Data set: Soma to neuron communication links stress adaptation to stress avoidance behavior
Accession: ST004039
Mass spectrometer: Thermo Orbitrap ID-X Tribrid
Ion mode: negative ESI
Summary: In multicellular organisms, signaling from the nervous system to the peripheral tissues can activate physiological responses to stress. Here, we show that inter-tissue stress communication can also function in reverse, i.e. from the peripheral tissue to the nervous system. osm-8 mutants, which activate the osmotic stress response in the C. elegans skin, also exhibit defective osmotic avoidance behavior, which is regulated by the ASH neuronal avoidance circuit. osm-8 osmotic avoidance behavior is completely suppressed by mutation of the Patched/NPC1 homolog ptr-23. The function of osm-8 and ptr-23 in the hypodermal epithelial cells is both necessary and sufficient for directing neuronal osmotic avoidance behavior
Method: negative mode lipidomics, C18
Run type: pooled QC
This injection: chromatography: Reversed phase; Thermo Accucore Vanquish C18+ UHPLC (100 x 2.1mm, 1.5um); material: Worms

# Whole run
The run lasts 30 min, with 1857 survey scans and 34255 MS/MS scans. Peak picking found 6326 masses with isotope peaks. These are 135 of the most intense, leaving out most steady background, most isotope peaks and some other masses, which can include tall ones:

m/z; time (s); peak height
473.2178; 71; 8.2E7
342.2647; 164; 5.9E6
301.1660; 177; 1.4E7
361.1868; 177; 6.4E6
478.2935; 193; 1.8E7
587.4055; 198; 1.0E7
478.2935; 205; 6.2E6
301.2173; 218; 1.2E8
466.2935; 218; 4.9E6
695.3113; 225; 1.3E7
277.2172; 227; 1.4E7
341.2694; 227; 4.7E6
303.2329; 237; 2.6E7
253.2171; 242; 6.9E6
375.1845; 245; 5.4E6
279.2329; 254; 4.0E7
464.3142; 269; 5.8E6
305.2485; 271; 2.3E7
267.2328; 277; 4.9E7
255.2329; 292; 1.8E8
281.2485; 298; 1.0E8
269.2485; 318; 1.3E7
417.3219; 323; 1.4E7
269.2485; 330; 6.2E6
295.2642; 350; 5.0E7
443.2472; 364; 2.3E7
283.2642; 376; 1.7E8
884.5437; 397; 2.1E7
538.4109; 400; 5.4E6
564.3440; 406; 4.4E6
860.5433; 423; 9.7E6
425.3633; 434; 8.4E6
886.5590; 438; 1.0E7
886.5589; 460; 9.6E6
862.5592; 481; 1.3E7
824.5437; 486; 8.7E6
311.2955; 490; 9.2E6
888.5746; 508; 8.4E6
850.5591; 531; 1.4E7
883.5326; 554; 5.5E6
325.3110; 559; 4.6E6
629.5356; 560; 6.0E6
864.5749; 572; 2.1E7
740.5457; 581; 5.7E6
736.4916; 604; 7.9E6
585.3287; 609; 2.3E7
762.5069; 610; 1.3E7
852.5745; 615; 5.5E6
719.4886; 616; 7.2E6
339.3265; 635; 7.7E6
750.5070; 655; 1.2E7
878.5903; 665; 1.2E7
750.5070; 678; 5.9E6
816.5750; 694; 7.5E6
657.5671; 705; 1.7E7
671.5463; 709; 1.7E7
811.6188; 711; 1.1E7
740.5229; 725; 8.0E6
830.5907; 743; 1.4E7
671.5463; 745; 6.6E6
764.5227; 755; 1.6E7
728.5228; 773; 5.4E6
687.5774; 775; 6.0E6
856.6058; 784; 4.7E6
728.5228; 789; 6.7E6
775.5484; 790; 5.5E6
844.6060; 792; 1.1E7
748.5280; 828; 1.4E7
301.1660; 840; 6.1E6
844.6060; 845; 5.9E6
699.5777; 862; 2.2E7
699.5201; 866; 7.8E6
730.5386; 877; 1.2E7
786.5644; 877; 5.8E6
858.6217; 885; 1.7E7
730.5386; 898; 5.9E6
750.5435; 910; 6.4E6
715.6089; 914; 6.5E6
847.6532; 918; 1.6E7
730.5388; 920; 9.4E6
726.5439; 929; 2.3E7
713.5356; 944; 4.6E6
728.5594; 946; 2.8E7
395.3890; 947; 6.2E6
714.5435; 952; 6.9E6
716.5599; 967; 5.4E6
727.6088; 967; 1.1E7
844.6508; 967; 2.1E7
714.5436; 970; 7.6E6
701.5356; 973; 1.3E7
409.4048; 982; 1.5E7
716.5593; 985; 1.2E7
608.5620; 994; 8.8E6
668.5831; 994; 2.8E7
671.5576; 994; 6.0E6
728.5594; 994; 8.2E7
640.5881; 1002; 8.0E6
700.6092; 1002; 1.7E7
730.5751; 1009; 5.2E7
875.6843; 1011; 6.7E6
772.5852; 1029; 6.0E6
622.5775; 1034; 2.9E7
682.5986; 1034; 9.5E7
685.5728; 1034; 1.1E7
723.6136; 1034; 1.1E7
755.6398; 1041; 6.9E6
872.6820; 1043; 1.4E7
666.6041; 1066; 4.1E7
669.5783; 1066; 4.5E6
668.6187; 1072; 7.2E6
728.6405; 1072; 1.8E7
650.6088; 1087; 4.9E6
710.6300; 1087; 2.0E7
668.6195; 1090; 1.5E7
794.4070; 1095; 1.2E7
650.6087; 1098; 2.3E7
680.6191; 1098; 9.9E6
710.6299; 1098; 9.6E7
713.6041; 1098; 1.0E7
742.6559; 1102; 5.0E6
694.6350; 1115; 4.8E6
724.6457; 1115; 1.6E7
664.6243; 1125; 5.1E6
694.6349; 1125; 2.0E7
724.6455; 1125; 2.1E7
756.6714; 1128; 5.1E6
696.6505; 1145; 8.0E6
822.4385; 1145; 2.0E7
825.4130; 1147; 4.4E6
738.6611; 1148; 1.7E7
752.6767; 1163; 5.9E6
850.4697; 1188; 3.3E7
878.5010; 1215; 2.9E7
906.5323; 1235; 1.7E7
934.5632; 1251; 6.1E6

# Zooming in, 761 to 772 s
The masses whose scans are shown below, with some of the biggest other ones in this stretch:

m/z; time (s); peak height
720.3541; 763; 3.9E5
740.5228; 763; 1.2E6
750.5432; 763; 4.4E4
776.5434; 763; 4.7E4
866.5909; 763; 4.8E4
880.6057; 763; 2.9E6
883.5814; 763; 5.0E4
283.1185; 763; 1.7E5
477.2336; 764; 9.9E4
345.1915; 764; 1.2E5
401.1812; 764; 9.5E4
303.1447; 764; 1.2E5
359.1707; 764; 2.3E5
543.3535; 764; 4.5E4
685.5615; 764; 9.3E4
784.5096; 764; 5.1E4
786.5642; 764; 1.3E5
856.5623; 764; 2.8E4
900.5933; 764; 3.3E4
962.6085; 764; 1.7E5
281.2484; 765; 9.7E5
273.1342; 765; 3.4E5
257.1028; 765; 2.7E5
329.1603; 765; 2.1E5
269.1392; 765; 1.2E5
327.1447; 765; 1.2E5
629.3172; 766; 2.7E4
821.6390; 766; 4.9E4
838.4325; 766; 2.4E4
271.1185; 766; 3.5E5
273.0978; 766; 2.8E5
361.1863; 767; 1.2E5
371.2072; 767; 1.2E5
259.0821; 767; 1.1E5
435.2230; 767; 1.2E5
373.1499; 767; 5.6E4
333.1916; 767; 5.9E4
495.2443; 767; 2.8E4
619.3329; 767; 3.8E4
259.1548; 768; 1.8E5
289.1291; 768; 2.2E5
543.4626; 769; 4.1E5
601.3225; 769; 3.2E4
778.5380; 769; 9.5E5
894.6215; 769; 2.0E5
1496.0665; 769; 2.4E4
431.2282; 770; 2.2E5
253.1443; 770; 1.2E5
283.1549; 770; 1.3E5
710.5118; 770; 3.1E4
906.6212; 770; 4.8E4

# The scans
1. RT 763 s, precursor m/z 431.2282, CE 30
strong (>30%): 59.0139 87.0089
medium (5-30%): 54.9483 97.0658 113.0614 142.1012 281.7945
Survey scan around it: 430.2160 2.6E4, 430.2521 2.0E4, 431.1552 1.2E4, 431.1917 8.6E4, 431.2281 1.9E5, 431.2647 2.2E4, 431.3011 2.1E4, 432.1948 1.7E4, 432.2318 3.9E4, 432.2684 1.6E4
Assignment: Tentative composition C21H35O9-. Confidence 0.87.
Peak formulas, by exact mass:
  113.0614: C6H9O2-
  97.0658: C6H9O-
  87.0089: C3H3O3-
  59.0139: C2H3O2-

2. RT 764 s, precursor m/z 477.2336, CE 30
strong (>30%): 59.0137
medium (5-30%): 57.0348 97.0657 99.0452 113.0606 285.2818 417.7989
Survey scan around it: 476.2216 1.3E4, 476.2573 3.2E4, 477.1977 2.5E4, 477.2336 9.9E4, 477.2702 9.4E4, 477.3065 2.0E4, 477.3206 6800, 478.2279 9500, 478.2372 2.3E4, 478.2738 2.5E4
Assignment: Tentative composition C22H37O11-. Confidence 0.68. The spectrum may be mixed.
Peak formulas, by exact mass:
  113.0606: C6H9O2-
  99.0452: C5H7O2-
  97.0657: C6H9O-
  59.0137: C2H3O2-
  57.0348: C3H5O-

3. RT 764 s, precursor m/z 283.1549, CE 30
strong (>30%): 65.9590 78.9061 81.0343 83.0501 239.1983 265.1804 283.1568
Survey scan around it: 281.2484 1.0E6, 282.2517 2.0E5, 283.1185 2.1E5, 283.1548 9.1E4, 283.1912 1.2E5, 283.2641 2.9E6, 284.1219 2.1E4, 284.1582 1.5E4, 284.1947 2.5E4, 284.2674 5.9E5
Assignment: Tentative composition C15H23O5-. The spectrum may be mixed.

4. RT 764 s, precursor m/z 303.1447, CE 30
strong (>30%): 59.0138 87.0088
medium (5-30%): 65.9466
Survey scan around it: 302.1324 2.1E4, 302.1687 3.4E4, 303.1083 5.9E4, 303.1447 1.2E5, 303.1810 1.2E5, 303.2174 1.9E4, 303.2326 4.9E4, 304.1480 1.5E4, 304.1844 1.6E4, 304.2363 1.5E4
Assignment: The ion is C14H23O7-. Confidence 0.90.
Peak formulas, by exact mass:
  87.0088: C3H3O3-
  59.0138: C2H3O2-

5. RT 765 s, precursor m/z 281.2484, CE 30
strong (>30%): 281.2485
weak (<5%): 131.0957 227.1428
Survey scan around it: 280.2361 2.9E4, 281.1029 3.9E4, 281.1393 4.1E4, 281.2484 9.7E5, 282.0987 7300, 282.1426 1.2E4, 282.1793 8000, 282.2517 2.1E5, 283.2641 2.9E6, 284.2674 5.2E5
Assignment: Tentative composition C18H33O2-. A better scan would help confirm this.

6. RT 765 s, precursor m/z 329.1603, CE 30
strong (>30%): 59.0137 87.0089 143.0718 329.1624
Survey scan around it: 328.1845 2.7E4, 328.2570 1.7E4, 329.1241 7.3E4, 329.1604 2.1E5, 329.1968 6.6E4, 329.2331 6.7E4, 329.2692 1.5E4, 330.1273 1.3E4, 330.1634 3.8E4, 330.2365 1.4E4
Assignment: The ion is C16H25O7-. A better scan would help confirm this. Confidence 0.94. The spectrum may be mixed.
Peak formulas, by exact mass:
  329.1624: precursor
  143.0718: C7H11O3- (C9H14O4 lost)
  87.0089: C3H3O3-
  59.0137: C2H3O2-

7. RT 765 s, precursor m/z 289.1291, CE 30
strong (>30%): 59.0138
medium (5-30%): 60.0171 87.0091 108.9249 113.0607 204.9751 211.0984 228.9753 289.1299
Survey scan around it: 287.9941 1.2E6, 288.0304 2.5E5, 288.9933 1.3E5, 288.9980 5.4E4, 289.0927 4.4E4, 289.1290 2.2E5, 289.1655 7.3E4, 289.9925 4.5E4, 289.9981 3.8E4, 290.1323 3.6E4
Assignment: The ion is C13H21O7-. A better scan would help confirm this. Confidence 0.90. The spectrum may be mixed.
Peak formulas, by exact mass:
  289.1299: precursor
  211.0984: C11H15O4- (C2H6O3 lost)
  113.0607: C6H9O2- (C7H12O5 lost)
  87.0091: C3H3O3-
  59.0138: C2H3O2-

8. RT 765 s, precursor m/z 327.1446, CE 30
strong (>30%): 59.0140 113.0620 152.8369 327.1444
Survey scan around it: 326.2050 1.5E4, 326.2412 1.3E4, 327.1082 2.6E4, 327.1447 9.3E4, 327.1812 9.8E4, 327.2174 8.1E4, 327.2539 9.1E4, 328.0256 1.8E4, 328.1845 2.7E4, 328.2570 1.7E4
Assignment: Tentative composition C16H23O7-. Confidence 0.75. The spectrum may be mixed.
Peak formulas, by exact mass:
  327.1444: precursor
  59.0140: C2H3O2-

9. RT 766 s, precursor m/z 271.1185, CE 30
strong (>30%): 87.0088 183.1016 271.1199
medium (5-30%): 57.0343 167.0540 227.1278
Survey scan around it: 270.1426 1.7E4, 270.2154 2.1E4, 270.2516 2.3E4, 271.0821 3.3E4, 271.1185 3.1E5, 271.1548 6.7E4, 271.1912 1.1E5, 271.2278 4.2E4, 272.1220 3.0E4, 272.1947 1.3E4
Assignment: Tentative composition C13H19O6-.

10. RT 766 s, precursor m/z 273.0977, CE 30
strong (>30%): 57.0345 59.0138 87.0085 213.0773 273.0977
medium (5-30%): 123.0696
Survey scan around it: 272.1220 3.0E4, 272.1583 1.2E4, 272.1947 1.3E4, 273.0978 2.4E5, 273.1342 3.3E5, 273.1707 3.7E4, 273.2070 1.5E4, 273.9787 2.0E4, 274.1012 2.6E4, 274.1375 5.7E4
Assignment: The ion is C12H17O7-. Confidence 0.99.
Peak formulas, by exact mass:
  273.0977: precursor
  213.0773: C10H13O5- (C2H4O2 lost)
  87.0085: C3H3O3- (C9H14O4 lost)
  59.0138: C2H3O2-
  57.0345: C3H5O-

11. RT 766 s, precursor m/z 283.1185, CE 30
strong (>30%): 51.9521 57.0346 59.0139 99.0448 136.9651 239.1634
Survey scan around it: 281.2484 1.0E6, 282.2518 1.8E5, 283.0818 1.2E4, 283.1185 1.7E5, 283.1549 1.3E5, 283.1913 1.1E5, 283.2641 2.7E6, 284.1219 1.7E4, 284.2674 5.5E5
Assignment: Tentative composition C14H19O6-. Confidence 0.59. The spectrum may be mixed.
Peak formulas, by exact mass:
  99.0448: C5H7O2- (C9H12O4 lost)
  59.0139: C2H3O2-
  57.0346: C3H5O-

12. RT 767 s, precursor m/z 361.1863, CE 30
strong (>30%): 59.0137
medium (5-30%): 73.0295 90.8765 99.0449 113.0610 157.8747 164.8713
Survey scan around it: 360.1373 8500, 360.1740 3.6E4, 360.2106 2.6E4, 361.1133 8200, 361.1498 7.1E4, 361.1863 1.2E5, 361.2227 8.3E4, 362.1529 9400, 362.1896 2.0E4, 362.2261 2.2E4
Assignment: The ion is C17H29O8-. Confidence 0.99.
Peak formulas, by exact mass:
  113.0610: C6H9O2-
  99.0449: C5H7O2-
  73.0295: C3H5O2-
  59.0137: C2H3O2-

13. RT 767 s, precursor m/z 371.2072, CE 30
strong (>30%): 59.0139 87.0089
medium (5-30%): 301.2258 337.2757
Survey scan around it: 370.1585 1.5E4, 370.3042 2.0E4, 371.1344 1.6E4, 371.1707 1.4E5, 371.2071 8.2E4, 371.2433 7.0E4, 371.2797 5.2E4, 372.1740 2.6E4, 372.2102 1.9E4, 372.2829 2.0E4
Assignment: The ion is C19H31O7-. Confidence 0.93.
Peak formulas, by exact mass:
  87.0089: C3H3O3-
  59.0139: C2H3O2-

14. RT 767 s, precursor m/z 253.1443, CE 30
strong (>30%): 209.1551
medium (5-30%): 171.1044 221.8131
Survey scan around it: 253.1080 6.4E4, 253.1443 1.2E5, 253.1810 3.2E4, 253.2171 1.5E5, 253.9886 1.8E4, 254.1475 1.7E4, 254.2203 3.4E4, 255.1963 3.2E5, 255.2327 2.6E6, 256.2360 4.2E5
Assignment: C14H21O4-; most likely C14H22O4 as [M-H]-. No structure assigned. Confidence 0.78. The spectrum may be mixed.
Peak formulas, by exact mass:
  209.1551: C13H21O2- (CO2 lost)
Possible structures for C14H22O4 [M-H]- (probability):
  C=C1C(=O)OC(CCCCCCCC)C1C(=O)O (26%)
  4-methyl-2-octyl-5-oxo-2H-furan-3-carboxylic acid, CCCCCCCCC1OC(=O)C(C)=C1C(=O)O (4%)
  other (70%)

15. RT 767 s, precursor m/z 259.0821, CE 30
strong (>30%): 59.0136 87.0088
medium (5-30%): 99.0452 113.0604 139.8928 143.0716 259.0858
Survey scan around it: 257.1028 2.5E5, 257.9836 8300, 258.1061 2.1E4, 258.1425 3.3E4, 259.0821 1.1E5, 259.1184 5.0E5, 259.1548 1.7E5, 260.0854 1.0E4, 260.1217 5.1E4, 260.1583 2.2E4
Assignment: The ion is C11H15O7-. Confidence 0.99.
Peak formulas, by exact mass:
  143.0716: C7H11O3- (C4H4O4 lost)
  113.0604: C6H9O2- (C5H6O5 lost)
  99.0452: C5H7O2- (C6H8O5 lost)
  87.0088: C3H3O3- (C8H12O4 lost)
  59.0136: C2H3O2-

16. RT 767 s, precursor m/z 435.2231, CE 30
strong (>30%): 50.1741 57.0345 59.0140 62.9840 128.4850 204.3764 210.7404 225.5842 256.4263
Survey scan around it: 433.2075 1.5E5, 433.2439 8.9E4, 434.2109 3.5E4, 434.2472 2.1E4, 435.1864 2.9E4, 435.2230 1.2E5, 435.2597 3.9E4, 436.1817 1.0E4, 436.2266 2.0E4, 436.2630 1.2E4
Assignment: The ion is C20H35O10-. A better scan would help confirm this. Much of the strong signal is not assigned to this ion.

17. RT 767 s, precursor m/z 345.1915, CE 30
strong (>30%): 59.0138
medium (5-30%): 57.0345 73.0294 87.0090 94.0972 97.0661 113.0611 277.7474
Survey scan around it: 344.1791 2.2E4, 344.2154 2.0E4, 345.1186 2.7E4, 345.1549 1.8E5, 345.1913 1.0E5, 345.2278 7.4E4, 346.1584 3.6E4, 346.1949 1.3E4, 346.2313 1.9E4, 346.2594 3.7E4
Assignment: The ion is C17H29O7-. Confidence 0.98.
Peak formulas, by exact mass:
  113.0611: C6H9O2-
  97.0661: C6H9O-
  87.0090: C3H3O3-
  73.0294: C3H5O2-
  59.0138: C2H3O2-
  57.0345: C3H5O-

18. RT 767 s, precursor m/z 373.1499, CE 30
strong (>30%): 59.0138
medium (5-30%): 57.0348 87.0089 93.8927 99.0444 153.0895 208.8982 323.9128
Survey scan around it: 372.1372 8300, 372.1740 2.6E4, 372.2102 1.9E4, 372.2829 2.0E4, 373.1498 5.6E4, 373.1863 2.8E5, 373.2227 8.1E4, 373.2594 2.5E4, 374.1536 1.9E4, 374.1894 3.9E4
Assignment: Tentative composition C17H25O9-. A better scan would help confirm this. Confidence 0.79. The spectrum may be mixed.
Peak formulas, by exact mass:
  99.0444: C5H7O2-
  87.0089: C3H3O3-
  59.0138: C2H3O2-
  57.0348: C3H5O-

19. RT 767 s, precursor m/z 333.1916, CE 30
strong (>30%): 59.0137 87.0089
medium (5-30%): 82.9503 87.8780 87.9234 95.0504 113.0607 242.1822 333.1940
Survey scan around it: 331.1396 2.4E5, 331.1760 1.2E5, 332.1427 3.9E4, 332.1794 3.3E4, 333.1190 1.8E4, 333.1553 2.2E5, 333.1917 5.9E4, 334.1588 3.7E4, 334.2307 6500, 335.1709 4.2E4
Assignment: The ion is C16H29O7-. Another ion of the same compound would help confirm this. Confidence 0.96.
Peak formulas, by exact mass:
  333.1940: precursor
  113.0607: C6H9O2-
  95.0504: C6H7O-
  87.0089: C3H3O3-
  59.0137: C2H3O2-

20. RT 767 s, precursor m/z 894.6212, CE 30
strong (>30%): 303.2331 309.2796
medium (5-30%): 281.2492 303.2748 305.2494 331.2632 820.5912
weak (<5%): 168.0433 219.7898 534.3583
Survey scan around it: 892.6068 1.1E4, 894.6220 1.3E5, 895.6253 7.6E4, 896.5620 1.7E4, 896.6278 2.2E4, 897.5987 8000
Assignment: C50H89NO10P-; most likely C48H86NO8P as [M+CH3COO]-. No structure assigned. Confidence 0.97. Class: Glycerophospholipids.
Peak formulas, by exact mass:
  309.2796: C20H37O2-
  305.2494: C20H33O2-
  303.2331: C20H31O2-
  281.2492: C18H33O2-
  168.0433: C4H11NO4P-

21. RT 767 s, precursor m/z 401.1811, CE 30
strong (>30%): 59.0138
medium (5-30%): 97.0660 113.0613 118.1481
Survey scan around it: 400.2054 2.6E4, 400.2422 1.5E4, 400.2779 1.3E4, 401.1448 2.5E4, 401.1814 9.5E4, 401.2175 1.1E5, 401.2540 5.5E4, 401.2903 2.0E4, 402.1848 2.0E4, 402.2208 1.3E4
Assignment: The ion is C19H29O9-. Confidence 0.90.
Peak formulas, by exact mass:
  113.0613: C6H9O2-
  97.0660: C6H9O-
  59.0138: C2H3O2-

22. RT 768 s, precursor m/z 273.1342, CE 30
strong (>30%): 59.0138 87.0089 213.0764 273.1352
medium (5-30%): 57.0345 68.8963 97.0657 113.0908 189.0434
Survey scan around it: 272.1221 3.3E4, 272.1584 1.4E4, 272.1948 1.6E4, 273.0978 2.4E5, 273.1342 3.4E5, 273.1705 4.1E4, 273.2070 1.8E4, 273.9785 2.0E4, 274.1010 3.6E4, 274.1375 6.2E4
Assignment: The ion is C13H21O6-. Confidence 1.00.
Peak formulas, by exact mass:
  273.1352: precursor
  213.0764: C10H13O5- (C3H8O lost)
  97.0657: C6H9O- (C7H12O5 lost)
  87.0089: C3H3O3- (C10H18O3 lost)
  59.0138: C2H3O2-
  57.0345: C3H5O-

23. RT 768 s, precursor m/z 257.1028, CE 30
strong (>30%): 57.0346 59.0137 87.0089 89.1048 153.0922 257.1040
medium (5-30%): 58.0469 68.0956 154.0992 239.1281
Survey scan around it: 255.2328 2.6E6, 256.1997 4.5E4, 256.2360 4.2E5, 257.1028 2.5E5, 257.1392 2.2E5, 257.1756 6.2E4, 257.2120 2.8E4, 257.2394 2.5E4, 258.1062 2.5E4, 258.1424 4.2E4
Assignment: The ion is C12H17O6-. Confidence 0.99.
Peak formulas, by exact mass:
  257.1040: precursor
  153.0922: C9H13O2- (C3H4O4 lost)
  87.0089: C3H3O3- (C9H14O3 lost)
  59.0137: C2H3O2- (C10H14O4 lost)
  57.0346: C3H5O-

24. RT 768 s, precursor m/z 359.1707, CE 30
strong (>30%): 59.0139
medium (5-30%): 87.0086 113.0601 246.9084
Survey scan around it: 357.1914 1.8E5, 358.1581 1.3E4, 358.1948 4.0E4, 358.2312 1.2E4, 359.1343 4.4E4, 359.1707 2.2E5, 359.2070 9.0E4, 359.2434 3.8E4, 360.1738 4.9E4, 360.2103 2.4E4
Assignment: The ion is C17H27O8-. Confidence 0.98.
Peak formulas, by exact mass:
  113.0601: C6H9O2-
  87.0086: C3H3O3-
  59.0139: C2H3O2-

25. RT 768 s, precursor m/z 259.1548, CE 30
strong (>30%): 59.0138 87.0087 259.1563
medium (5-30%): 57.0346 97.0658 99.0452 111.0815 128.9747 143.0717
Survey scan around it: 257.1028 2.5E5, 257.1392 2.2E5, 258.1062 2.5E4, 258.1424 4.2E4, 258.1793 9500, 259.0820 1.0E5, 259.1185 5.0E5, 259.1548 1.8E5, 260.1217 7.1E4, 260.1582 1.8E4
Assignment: The ion is C13H23O5-. Confidence 1.00.
Peak formulas, by exact mass:
  259.1563: precursor
  143.0717: C7H11O3- (C6H12O2 lost)
  111.0815: C7H11O- (C6H12O4 lost)
  99.0452: C5H7O2- (C8H16O3 lost)
  97.0658: C6H9O- (C7H14O4 lost)
  87.0087: C3H3O3- (C10H20O2 lost)
  59.0138: C2H3O2-
  57.0346: C3H5O-

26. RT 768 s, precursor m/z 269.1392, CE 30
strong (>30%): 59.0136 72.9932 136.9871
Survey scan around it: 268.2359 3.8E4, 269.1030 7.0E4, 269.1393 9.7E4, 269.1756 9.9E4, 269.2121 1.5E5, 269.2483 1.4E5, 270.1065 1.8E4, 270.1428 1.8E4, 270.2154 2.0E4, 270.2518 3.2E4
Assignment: The ion is C14H21O5-. Confidence 0.92.
Peak formulas, by exact mass:
  72.9932: C2HO3- (C12H20O2 lost)
  59.0136: C2H3O2-

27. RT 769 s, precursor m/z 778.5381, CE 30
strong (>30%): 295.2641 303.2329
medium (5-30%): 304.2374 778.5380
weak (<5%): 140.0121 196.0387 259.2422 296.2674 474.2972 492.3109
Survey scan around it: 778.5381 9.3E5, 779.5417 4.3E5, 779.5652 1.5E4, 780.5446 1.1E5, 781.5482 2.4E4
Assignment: [M-H]- of PE 19:1_20:4, C44H78NO8P (rule-based lipid annotation).
Peak formulas, by exact mass:
  778.5380: precursor
  492.3109: C24H47NO7P-
  303.2329: C20H31O2-
  295.2641: C19H35O2-
  140.0121: C2H7NO4P-

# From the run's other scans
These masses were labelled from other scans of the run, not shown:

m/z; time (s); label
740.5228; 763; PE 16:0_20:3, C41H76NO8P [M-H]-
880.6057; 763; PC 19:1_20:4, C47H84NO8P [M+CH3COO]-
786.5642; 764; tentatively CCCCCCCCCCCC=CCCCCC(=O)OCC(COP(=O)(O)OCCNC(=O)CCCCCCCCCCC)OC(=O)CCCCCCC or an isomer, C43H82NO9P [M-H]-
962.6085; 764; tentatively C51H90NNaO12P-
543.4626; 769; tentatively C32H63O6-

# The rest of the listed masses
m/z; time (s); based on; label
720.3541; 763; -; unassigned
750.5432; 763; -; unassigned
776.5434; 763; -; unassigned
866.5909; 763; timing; probably [M+HCOO]- of the molecule that gives 880.6057 (PC 19:1_20:4)
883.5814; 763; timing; probably [M+NO3]- of the molecule that gives 880.6057 (PC 19:1_20:4)
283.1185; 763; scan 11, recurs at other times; tentatively C14H19O6- (the spectrum may be mixed) (perhaps background, or a peak's tail)
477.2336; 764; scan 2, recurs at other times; tentatively C22H37O11- (the spectrum may be mixed) (perhaps background, or a peak's tail)
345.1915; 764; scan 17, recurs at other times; C17H29O7- (perhaps background, or a peak's tail)
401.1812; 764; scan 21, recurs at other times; C19H29O9- (perhaps background, or a peak's tail)
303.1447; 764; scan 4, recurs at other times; C14H23O7- (perhaps background, or a peak's tail)
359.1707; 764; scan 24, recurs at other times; C17H27O8- (perhaps background, or a peak's tail)
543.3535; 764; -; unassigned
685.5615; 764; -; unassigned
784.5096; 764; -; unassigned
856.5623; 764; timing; probably [M+Cl]- of the molecule that gives 880.6057 (PC 19:1_20:4)
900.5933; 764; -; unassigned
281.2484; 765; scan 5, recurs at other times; tentatively C18H33O2- (perhaps background, or a peak's tail)
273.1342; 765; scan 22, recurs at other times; C13H21O6- (perhaps background, or a peak's tail)
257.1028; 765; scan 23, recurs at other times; C12H17O6- (perhaps background, or a peak's tail)
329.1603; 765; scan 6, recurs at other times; probably C16H25O7- (the spectrum may be mixed) (perhaps background, or a peak's tail)
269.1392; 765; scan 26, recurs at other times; C14H21O5- (perhaps background, or a peak's tail)
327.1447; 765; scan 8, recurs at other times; tentatively C16H23O7- (the spectrum may be mixed) (perhaps background, or a peak's tail)
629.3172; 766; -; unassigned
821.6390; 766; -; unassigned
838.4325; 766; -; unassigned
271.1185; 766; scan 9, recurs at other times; tentatively C13H19O6- (perhaps background, or a peak's tail)
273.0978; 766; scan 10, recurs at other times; C12H17O7- (perhaps background, or a peak's tail)
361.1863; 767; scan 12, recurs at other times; C17H29O8- (perhaps background, or a peak's tail)
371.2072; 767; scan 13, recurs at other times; C19H31O7- (perhaps background, or a peak's tail)
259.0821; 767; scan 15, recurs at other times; C11H15O7- (perhaps background, or a peak's tail)
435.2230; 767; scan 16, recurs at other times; probably C20H35O10- (the spectrum may be mixed) (perhaps background, or a peak's tail)
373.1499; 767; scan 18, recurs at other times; tentatively C17H25O9- (the spectrum may be mixed) (perhaps background, or a peak's tail)
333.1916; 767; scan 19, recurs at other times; probably C16H29O7- (perhaps background, or a peak's tail)
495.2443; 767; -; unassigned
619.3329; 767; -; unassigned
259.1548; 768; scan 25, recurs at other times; C13H23O5- (perhaps background, or a peak's tail)
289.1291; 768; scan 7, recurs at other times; probably C13H21O7- (the spectrum may be mixed) (perhaps background, or a peak's tail)
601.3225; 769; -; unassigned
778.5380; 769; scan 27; PE 19:1_20:4, C44H78NO8P [M-H]-
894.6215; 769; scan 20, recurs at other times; probably C48H86NO8P [M+CH3COO]- (perhaps background, or a peak's tail)
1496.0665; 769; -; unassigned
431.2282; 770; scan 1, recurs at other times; tentatively C21H35O9- (perhaps background, or a peak's tail)
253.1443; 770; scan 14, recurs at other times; probably C14H22O4 [M-H]- (the spectrum may be mixed) (perhaps background, or a peak's tail)
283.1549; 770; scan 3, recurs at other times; tentatively C15H23O5- (the spectrum may be mixed) (perhaps background, or a peak's tail)
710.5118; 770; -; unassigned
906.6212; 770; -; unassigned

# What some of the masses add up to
- At 763 s, 4 masses probably come from one molecule, PC 19:1_20:4 (C47H84NO8P): 880.6057 [M+CH3COO]-, 866.5909 [M+HCOO]-, 856.5623 [M+Cl]- and 883.5814 [M+NO3]-.